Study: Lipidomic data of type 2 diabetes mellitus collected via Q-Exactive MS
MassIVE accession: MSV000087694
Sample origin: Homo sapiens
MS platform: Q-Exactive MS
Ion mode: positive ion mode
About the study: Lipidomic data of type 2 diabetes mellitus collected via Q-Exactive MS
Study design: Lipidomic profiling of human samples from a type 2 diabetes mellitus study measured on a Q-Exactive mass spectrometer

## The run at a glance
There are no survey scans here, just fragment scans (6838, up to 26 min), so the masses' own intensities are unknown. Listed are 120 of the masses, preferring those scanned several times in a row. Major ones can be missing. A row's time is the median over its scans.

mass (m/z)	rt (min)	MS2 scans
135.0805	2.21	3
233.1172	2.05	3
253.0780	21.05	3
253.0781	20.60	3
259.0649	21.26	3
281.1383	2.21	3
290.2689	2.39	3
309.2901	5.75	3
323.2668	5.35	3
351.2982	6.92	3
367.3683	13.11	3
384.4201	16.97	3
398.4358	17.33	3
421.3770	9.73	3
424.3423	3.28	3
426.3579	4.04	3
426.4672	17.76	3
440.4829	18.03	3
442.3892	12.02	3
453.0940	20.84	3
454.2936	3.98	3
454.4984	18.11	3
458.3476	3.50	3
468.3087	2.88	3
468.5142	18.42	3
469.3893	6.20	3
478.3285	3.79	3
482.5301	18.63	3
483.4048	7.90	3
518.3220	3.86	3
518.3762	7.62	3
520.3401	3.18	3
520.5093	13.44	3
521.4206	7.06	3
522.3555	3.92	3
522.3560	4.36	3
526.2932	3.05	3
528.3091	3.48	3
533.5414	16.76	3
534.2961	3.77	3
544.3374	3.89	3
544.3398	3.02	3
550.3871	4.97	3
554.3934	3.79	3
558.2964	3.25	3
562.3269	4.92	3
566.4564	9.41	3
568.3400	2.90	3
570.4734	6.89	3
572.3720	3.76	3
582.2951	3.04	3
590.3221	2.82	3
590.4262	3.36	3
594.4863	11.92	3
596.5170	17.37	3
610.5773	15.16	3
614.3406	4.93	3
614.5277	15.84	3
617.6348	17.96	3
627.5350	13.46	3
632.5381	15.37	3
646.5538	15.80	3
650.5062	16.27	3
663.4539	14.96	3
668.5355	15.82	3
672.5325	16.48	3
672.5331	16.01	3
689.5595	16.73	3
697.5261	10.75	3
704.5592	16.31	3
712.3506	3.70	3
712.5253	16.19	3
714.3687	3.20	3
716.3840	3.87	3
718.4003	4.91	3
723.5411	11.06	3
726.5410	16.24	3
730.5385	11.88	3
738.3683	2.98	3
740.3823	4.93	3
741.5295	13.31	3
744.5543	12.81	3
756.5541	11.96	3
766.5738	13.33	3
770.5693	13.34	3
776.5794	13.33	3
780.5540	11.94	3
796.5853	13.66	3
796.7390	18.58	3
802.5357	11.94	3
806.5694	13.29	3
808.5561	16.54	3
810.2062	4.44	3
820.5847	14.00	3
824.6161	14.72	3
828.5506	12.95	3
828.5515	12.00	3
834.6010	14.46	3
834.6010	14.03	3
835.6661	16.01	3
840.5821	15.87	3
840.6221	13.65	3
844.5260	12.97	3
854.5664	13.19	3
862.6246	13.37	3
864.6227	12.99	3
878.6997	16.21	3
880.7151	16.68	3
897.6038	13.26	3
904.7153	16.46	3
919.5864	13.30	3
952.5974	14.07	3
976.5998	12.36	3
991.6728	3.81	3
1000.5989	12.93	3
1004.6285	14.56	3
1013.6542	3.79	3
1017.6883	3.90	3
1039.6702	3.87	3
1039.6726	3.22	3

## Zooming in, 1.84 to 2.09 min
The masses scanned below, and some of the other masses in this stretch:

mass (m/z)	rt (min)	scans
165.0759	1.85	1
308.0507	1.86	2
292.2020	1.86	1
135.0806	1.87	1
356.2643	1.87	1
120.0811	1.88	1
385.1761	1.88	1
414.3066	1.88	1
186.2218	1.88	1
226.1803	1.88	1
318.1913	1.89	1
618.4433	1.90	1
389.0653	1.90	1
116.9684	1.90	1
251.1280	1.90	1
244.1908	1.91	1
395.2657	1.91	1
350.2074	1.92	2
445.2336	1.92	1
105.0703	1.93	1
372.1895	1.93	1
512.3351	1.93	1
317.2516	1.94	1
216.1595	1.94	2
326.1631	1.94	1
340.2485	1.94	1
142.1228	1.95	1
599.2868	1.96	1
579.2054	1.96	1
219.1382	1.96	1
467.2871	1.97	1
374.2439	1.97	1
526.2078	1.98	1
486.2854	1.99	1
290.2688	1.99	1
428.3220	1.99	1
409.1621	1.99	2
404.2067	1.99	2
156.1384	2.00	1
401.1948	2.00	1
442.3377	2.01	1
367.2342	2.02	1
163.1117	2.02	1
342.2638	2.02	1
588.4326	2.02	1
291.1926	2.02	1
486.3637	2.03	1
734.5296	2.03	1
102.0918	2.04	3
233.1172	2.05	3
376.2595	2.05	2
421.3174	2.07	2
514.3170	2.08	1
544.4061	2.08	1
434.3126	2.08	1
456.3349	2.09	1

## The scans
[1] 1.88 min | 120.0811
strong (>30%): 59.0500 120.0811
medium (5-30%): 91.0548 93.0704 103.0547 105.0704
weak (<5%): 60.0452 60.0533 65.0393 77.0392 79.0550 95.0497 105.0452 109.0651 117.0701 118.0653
Ion formula C8H10N+; adduct and structure open. May be an in-source fragment. (p = 1.00).
Peak formulas, by exact mass:
  65.0393 C5H5+ (C3H5N lost)
  77.0392 C6H5+ (C2H5N lost)
  79.0550 C6H7+ (C2H3N lost)
  91.0548 C7H7+ (CH3N lost)
  93.0704 C7H9+ (HCN lost)
  103.0547 C8H7+ (NH3 lost)
  120.0811 C8H10N+ precursor

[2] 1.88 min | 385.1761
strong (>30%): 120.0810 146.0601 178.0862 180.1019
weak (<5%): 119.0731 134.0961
[M+H]+ of C21H24N2O5; a weak lead is COC(=O)NC(Cc1ccccc1)C(=O)NC(Cc1ccccc1)C(=O)OC or something close to it. (p = 0.52). Class: Carboxylic acids and derivatives.
Peak formulas, by exact mass:
  120.0810 C8H10N+
  146.0601 C9H8NO+
  178.0862 C10H12NO2+
  180.1019 C10H14NO2+
Possible structures for C21H24N2O5 [M+H]+ (probability):
  COC(=O)NC(Cc1ccccc1)C(=O)NC(Cc1ccccc1)C(=O)OC, p=0.33
  COC(=O)C(Cc1ccccc1)NC(=O)NC(Cc1ccccc1)C(=O)OC, p=0.04
  not listed, p=0.63

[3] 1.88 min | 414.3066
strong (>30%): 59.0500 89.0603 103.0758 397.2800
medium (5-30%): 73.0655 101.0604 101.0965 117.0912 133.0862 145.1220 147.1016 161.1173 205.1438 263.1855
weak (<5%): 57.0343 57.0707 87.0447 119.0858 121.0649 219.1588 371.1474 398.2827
Ion C19H44NO8+, likely [M+NH4]+ of C19H40O8; structure open. (p = 0.88).
Peak formulas, by exact mass:
  57.0707 C4H9+
  59.0500 C3H7O+
  73.0655 C4H9O+
  87.0447 C4H7O2+
  89.0603 C4H9O2+
  101.0604 C5H9O2+
  101.0965 C6H13O+
  103.0758 C5H11O2+
  117.0912 C6H13O2+
  121.0649 C8H9O+
  133.0862 C6H13O3+
  145.1220 C8H17O2+
  147.1016 C7H15O3+
  161.1173 C8H17O3+
  205.1438 C10H21O4+
  397.2800 C19H41O8+ (NH3 lost)
Possible structures for C19H40O8 [M+NH4]+ (probability):
  CCCCOCCOCCOCCOCCOCCOCCOCCOC, p=0.23
  not listed, p=0.77

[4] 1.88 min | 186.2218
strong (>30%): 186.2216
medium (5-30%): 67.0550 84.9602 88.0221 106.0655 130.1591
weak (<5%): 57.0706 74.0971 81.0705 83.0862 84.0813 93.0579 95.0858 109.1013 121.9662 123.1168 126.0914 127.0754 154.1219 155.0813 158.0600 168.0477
Ion formula C12H28N+; adduct and structure open.

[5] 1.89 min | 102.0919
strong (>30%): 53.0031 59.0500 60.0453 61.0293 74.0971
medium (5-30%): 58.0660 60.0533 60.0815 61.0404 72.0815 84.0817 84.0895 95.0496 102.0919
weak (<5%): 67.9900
Tentative composition C5H12NO+. (p = 0.90).
Peak formulas, by exact mass:
  58.0660 C3H8N+ (C2H4O lost)
  59.0500 C3H7O+ (C2H5N lost)
  60.0453 C2H6NO+ (C3H6 lost)
  60.0815 C3H10N+ (C2H2O lost)
  72.0815 C4H10N+ (CH2O lost)
  74.0971 C4H12N+ (CO lost)
  84.0817 C5H10N+ (H2O lost)
  102.0919 C5H12NO+ precursor

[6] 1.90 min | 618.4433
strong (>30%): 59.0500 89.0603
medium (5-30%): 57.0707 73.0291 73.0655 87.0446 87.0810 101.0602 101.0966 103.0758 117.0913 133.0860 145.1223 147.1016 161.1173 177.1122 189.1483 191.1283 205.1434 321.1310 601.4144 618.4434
Ion C29H64NO12+, likely [M+NH4]+ of C29H60O12; structure open. (p = 0.82). Class: Organooxygen compounds.
Peak formulas, by exact mass:
  57.0707 C4H9+
  59.0500 C3H7O+
  73.0291 C3H5O2+
  73.0655 C4H9O+
  87.0446 C4H7O2+
  87.0810 C5H11O+
  89.0603 C4H9O2+
  101.0602 C5H9O2+
  101.0966 C6H13O+
  103.0758 C5H11O2+
  117.0913 C6H13O2+
  133.0860 C6H13O3+
  145.1223 C8H17O2+
  147.1016 C7H15O3+
  161.1173 C8H17O3+
  177.1122 C8H17O4+
  189.1483 C10H21O3+
  191.1283 C9H19O4+
  205.1434 C10H21O4+
  618.4434 C29H64NO12+ precursor
Possible structures for C29H60O12 [M+NH4]+ (probability):
  CCCCCCOCCOCCOCCOCCOCCOCCOCCOCCOCCOCCOCCOC, p=0.44
  not listed, p=0.56

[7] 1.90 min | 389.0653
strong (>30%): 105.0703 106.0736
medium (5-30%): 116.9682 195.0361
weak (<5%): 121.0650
Formula candidates: C14H17N2O9S+ 0.77. If right, neutral C14H16N2O9S, [M+H]+. Under C14H17N2O9S+: fragments: 121.0650 C8H9O+, 105.0703 C8H9+.

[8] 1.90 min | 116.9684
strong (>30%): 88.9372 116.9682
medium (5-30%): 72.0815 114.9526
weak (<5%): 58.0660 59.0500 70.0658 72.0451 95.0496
Likely inorganic or metal-containing ion. (p = 0.80)

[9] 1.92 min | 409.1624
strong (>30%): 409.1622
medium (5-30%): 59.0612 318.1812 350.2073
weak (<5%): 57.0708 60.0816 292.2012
Ion formula C22H26NaO6+; adduct and structure open. This ion alone may not settle the call.

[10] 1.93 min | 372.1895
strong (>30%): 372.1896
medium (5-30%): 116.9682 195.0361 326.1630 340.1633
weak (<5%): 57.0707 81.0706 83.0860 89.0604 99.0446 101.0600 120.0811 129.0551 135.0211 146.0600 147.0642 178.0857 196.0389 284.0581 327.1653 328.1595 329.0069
Ion formula C18H27N3NaO4+; adduct and structure open. This ion alone may not settle the call.

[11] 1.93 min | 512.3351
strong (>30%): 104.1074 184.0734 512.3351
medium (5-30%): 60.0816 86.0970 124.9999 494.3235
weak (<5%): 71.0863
A weak lead: LPC 16:0;O, C24H50NO8P, [M+H]+. (p = 0.98).
Peak formulas, by exact mass:
  60.0816 C3H10N+
  86.0970 C5H12N+
  104.1074 C5H14NO+
  124.9999 C2H6O4P+
  184.0734 C5H15NO4P+
  512.3351 C24H51NO8P+ precursor

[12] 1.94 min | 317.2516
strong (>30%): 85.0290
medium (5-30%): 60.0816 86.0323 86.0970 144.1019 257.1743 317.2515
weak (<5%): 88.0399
Formula candidates: C18H37O2S+ 0.28. By mass alone: 86.0970 C5H12N+, 85.0290 C4H5O2+.

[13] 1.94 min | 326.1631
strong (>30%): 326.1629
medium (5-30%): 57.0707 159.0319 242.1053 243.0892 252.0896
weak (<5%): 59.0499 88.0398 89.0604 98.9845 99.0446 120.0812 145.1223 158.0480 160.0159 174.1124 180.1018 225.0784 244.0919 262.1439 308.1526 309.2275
Ion C17H20N5O2+, likely [M+H]+ of C17H19N5O2; structure open. (p = 0.72).
Peak formulas, by exact mass:
  57.0707 C4H9+
  59.0499 C3H7O+
  99.0446 C5H7O2+
  120.0812 C8H10N+
  159.0319 C9H5NO2+•
  180.1018 C10H14NO2+ (C7H6N4 lost)
  225.0784 C12H9N4O+ (C5H11NO lost)
  242.1053 C12H12N5O+ (C5H8O lost)
  243.0892 C12H11N4O2+ (C5H9N lost)
  252.0896 C13H10N5O+ (C4H10O lost)
  308.1526 C17H18N5O+ (H2O lost)
  326.1629 C17H20N5O2+ precursor

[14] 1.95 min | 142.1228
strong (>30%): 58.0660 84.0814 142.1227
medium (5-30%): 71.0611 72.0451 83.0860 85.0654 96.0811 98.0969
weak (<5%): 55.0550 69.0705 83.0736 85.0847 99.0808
Ion C8H16NO+, likely [M+H]+ of C8H15NO; structure open. (p = 0.71).
Peak formulas, by exact mass:
  58.0660 C3H8N+ (C5H8O lost)
  72.0451 C3H6NO+ (C5H10 lost)
  83.0860 C6H11+ (C2H5NO lost)
  84.0814 C5H10N+ (C3H6O lost)
  85.0654 C5H9O+ (C3H7N lost)
  96.0811 C6H10N+ (C2H6O lost)
  98.0969 C6H12N+ (C2H4O lost)
  99.0808 C6H11O+ (C2H5N lost)
  142.1227 C8H16NO+ precursor

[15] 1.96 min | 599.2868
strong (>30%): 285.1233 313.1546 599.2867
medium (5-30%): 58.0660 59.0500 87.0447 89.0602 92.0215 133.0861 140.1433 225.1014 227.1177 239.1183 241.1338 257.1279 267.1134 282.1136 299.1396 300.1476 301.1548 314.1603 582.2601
Ion C34H39N4O6+, likely [M+H]+ of C34H38N4O6; structure open.

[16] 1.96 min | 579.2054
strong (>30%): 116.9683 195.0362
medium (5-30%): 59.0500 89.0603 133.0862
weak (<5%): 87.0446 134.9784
By mass alone: 133.0862 C6H13O3+, 89.0603 C4H9O2+.

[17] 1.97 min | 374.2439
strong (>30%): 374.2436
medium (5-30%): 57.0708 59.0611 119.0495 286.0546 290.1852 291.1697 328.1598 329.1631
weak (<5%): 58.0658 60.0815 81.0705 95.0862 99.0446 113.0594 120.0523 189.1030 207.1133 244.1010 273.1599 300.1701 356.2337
By mass alone: 99.0446 C5H7O2+, 81.0705 C6H9+, 60.0815 C3H10N+, 59.0611 C2H7N2+, 58.0658 C3H8N+.

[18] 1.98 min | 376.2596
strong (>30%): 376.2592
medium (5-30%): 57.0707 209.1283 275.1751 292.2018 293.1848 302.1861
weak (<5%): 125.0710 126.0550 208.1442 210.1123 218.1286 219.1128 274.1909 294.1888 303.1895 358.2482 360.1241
Ion formula C21H34N3O3+; adduct and structure open.

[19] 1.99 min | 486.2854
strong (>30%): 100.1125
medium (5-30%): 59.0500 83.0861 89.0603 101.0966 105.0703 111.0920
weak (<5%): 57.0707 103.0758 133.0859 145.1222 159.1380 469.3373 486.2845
By mass alone: 111.0920 C6H11N2+, 105.0703 C8H9+, 101.0966 C6H13O+, 100.1125 C6H14N+, 89.0603 C4H9O2+, 83.0861 C6H11+.

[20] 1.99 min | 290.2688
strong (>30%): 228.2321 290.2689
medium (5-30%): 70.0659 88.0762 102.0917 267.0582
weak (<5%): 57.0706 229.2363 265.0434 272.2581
[M+H]+ of C16H35NO3; a weak lead is 2-[decyl-[2-(2-hydroxyethoxy)ethyl]amino]ethanol, CCCCCCCCCCN(CCO)CCOCCO or something close to it. (p = 0.66).
Peak formulas, by exact mass:
  57.0706 C4H9+
  70.0659 C4H8N+
  88.0762 C4H10NO+
  102.0917 C5H12NO+ (C11H24O2 lost)
  228.2321 C14H30NO+ (C2H6O2 lost)
  290.2689 C16H36NO3+ precursor

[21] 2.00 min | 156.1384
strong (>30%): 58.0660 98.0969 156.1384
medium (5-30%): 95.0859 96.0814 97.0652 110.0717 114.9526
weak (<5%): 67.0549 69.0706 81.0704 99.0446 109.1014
[M+H]+ of C9H17NO; best candidate, uncertain: Triacetonamine, CC1(C)CC(=O)CC(C)(C)N1. (p = 0.65).
Peak formulas, by exact mass:
  58.0660 C3H8N+ (C6H10O lost)
  81.0704 C6H9+ (C3H9NO lost)
  95.0859 C7H11+ (C2H7NO lost)
  96.0814 C6H10N+ (C3H8O lost)
  97.0652 C6H9O+ (C3H9N lost)
  98.0969 C6H12N+ (C3H6O lost)
  109.1014 C8H13+ (CH5NO lost)
  156.1384 C9H18NO+ precursor
Possible structures for C9H17NO [M+H]+ (probability):
  Triacetonamine, CC1(C)CC(=O)CC(C)(C)N1, p=0.65
  not listed, p=0.35

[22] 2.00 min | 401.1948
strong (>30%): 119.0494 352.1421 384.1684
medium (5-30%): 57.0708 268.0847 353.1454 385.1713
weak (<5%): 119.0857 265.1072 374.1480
Likely metal adduct ion. (p = 0.53)

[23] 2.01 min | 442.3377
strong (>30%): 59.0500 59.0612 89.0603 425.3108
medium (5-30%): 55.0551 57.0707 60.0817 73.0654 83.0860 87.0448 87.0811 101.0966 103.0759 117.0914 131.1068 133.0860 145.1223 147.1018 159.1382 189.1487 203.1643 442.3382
Ion C21H48NO8+, likely [M+NH4]+ of C21H44O8; structure open. (p = 0.92). Class: Organooxygen compounds.
Peak formulas, by exact mass:
  55.0551 C4H7+
  57.0707 C4H9+
  59.0500 C3H7O+
  73.0654 C4H9O+
  83.0860 C6H11+
  87.0448 C4H7O2+
  87.0811 C5H11O+
  89.0603 C4H9O2+
  101.0966 C6H13O+
  103.0759 C5H11O2+
  117.0914 C6H13O2+
  131.1068 C7H15O2+
  133.0860 C6H13O3+
  145.1223 C8H17O2+
  147.1018 C7H15O3+
  159.1382 C9H19O2+
  189.1487 C10H21O3+
  203.1643 C11H23O3+
  442.3382 C21H48NO8+ precursor
Possible structures for C21H44O8 [M+NH4]+ (probability):
  CCCCOCCOCCOCCOCCOCCOCCOCCOCCC (in silico), p=0.07
  CCCCOCCOCCOCCOCCOCCOCCOCCOC(C)C, p=0.05
  not listed, p=0.88

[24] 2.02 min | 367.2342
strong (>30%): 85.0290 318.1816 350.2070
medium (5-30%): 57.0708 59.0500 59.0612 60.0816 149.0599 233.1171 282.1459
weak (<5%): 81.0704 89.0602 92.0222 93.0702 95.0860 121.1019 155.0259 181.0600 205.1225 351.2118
Tentative composition C18H31N4O4+. (p = 0.60).
Peak formulas, by exact mass:
  57.0708 C4H9+
  59.0500 C3H7O+
  59.0612 C2H7N2+
  60.0816 C3H10N+
  85.0290 C4H5O2+
  95.0860 C7H11+
  149.0599 C9H9O2+
  205.1225 C13H17O2+ (C5H14N4O2 lost)
  282.1459 C13H20N3O4+ (C5H11N lost)
  318.1816 C17H24N3O3+

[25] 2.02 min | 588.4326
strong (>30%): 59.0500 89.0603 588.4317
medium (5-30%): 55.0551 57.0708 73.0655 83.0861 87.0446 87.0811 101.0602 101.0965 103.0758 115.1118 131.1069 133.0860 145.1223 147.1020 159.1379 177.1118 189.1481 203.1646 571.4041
Ion C28H62NO11+, likely [M+NH4]+ of C28H58O11; structure open. (p = 0.81). Class: Organooxygen compounds.
Peak formulas, by exact mass:
  55.0551 C4H7+
  57.0708 C4H9+
  59.0500 C3H7O+
  73.0655 C4H9O+
  83.0861 C6H11+
  87.0446 C4H7O2+
  87.0811 C5H11O+
  89.0603 C4H9O2+
  101.0602 C5H9O2+
  101.0965 C6H13O+
  103.0758 C5H11O2+
  115.1118 C7H15O+
  131.1069 C7H15O2+
  133.0860 C6H13O3+
  145.1223 C8H17O2+
  147.1020 C7H15O3+
  159.1379 C9H19O2+
  203.1646 C11H23O3+
  588.4317 C28H62NO11+ precursor
Possible structures for C28H58O11 [M+NH4]+ (probability):
  CCCCOCCOCCOCCOCCOCCOCCOCCOCCOCCOCCOCCCC, p=0.22
  not listed, p=0.78

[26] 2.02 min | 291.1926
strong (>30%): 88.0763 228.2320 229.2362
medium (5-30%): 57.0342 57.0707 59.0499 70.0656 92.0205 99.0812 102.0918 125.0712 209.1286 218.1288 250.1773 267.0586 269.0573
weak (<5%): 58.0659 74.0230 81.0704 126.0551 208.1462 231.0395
By mass alone: 102.0918 C5H12NO+, 99.0812 C6H11O+, 88.0763 C4H10NO+, 70.0656 C4H8N+, 59.0499 C3H7O+, 57.0342 C3H5O+.

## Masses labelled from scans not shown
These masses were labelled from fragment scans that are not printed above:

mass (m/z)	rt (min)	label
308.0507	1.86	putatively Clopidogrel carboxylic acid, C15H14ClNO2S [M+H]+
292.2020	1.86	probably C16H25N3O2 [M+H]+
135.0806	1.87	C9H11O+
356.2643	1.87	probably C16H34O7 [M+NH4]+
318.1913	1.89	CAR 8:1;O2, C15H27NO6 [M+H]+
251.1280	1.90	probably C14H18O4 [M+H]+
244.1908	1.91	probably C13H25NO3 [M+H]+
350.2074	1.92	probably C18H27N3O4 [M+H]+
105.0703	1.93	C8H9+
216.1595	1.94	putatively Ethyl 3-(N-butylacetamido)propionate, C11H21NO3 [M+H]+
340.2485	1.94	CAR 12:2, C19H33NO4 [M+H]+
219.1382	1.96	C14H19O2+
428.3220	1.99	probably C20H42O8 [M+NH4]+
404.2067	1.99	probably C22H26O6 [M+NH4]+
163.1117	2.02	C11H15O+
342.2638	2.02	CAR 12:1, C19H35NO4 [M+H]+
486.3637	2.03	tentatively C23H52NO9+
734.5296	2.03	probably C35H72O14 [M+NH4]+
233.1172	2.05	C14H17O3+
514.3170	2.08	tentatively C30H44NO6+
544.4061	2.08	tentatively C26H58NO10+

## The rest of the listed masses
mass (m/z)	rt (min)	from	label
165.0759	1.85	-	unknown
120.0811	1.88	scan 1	C8H10N+
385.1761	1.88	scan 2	tentatively COC(=O)NC(Cc1ccccc1)C(=O)NC(Cc1ccccc1)C(=O)OC or an isomer, C21H24N2O5 [M+H]+
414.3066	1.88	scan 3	probably C19H40O8 [M+NH4]+
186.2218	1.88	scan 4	probably C12H28N+
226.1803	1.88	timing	probably [M+H-H2O]+ of the molecule that gives 244.1908 (C13H25NO3)
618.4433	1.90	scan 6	probably C29H60O12 [M+NH4]+
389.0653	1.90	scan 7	unknown
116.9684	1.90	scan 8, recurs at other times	probably an inorganic or metal-containing ion (perhaps background, or a peak's tail)
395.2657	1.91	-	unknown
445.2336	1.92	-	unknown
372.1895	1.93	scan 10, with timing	probably [M+Na]+ of the molecule that gives 350.2074 (C18H27N3O4)
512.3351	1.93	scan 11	tentatively LPC 16:0;O, C24H50NO8P [M+H]+
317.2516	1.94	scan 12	unknown
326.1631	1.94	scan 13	probably C17H19N5O2 [M+H]+
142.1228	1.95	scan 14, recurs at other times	probably C8H15NO [M+H]+ (perhaps background, or a peak's tail)
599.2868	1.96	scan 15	probably C34H38N4O6 [M+H]+
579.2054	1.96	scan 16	unknown
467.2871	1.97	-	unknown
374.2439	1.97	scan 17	unknown
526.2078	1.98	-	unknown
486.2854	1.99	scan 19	unknown
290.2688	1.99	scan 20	tentatively 2-[decyl-[2-(2-hydroxyethoxy)ethyl]amino]ethanol or an isomer, C16H35NO3 [M+H]+, usually a lab contaminant
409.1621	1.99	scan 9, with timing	probably [M+Na]+ of the molecule that gives 404.2067 (C22H26O6)
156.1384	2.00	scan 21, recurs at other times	tentatively Triacetonamine, C9H17NO [M+H]+, usually a lab contaminant (perhaps background, or a peak's tail)
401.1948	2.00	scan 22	probably a metal adduct ion
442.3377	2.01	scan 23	probably C21H44O8 [M+NH4]+
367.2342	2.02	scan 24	tentatively C18H31N4O4+
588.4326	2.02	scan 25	probably C28H58O11 [M+NH4]+
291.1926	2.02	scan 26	unknown
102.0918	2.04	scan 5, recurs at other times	tentatively C5H12NO+ (perhaps background, or a peak's tail)
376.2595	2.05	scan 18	probably C21H34N3O3+
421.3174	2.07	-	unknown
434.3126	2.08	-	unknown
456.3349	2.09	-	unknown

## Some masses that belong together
- At 1.91 min, 2 masses probably come from one molecule, C13H25NO3: 244.1908 [M+H]+ and 226.1803 [M+H-H2O]+.
- At 1.92 min, 2 masses probably come from one molecule, C18H27N3O4: 350.2074 [M+H]+ and 372.1895 [M+Na]+.
- At 1.99 min, 2 masses probably come from one molecule, C22H26O6: 404.2067 [M+NH4]+ and 409.1621 [M+Na]+.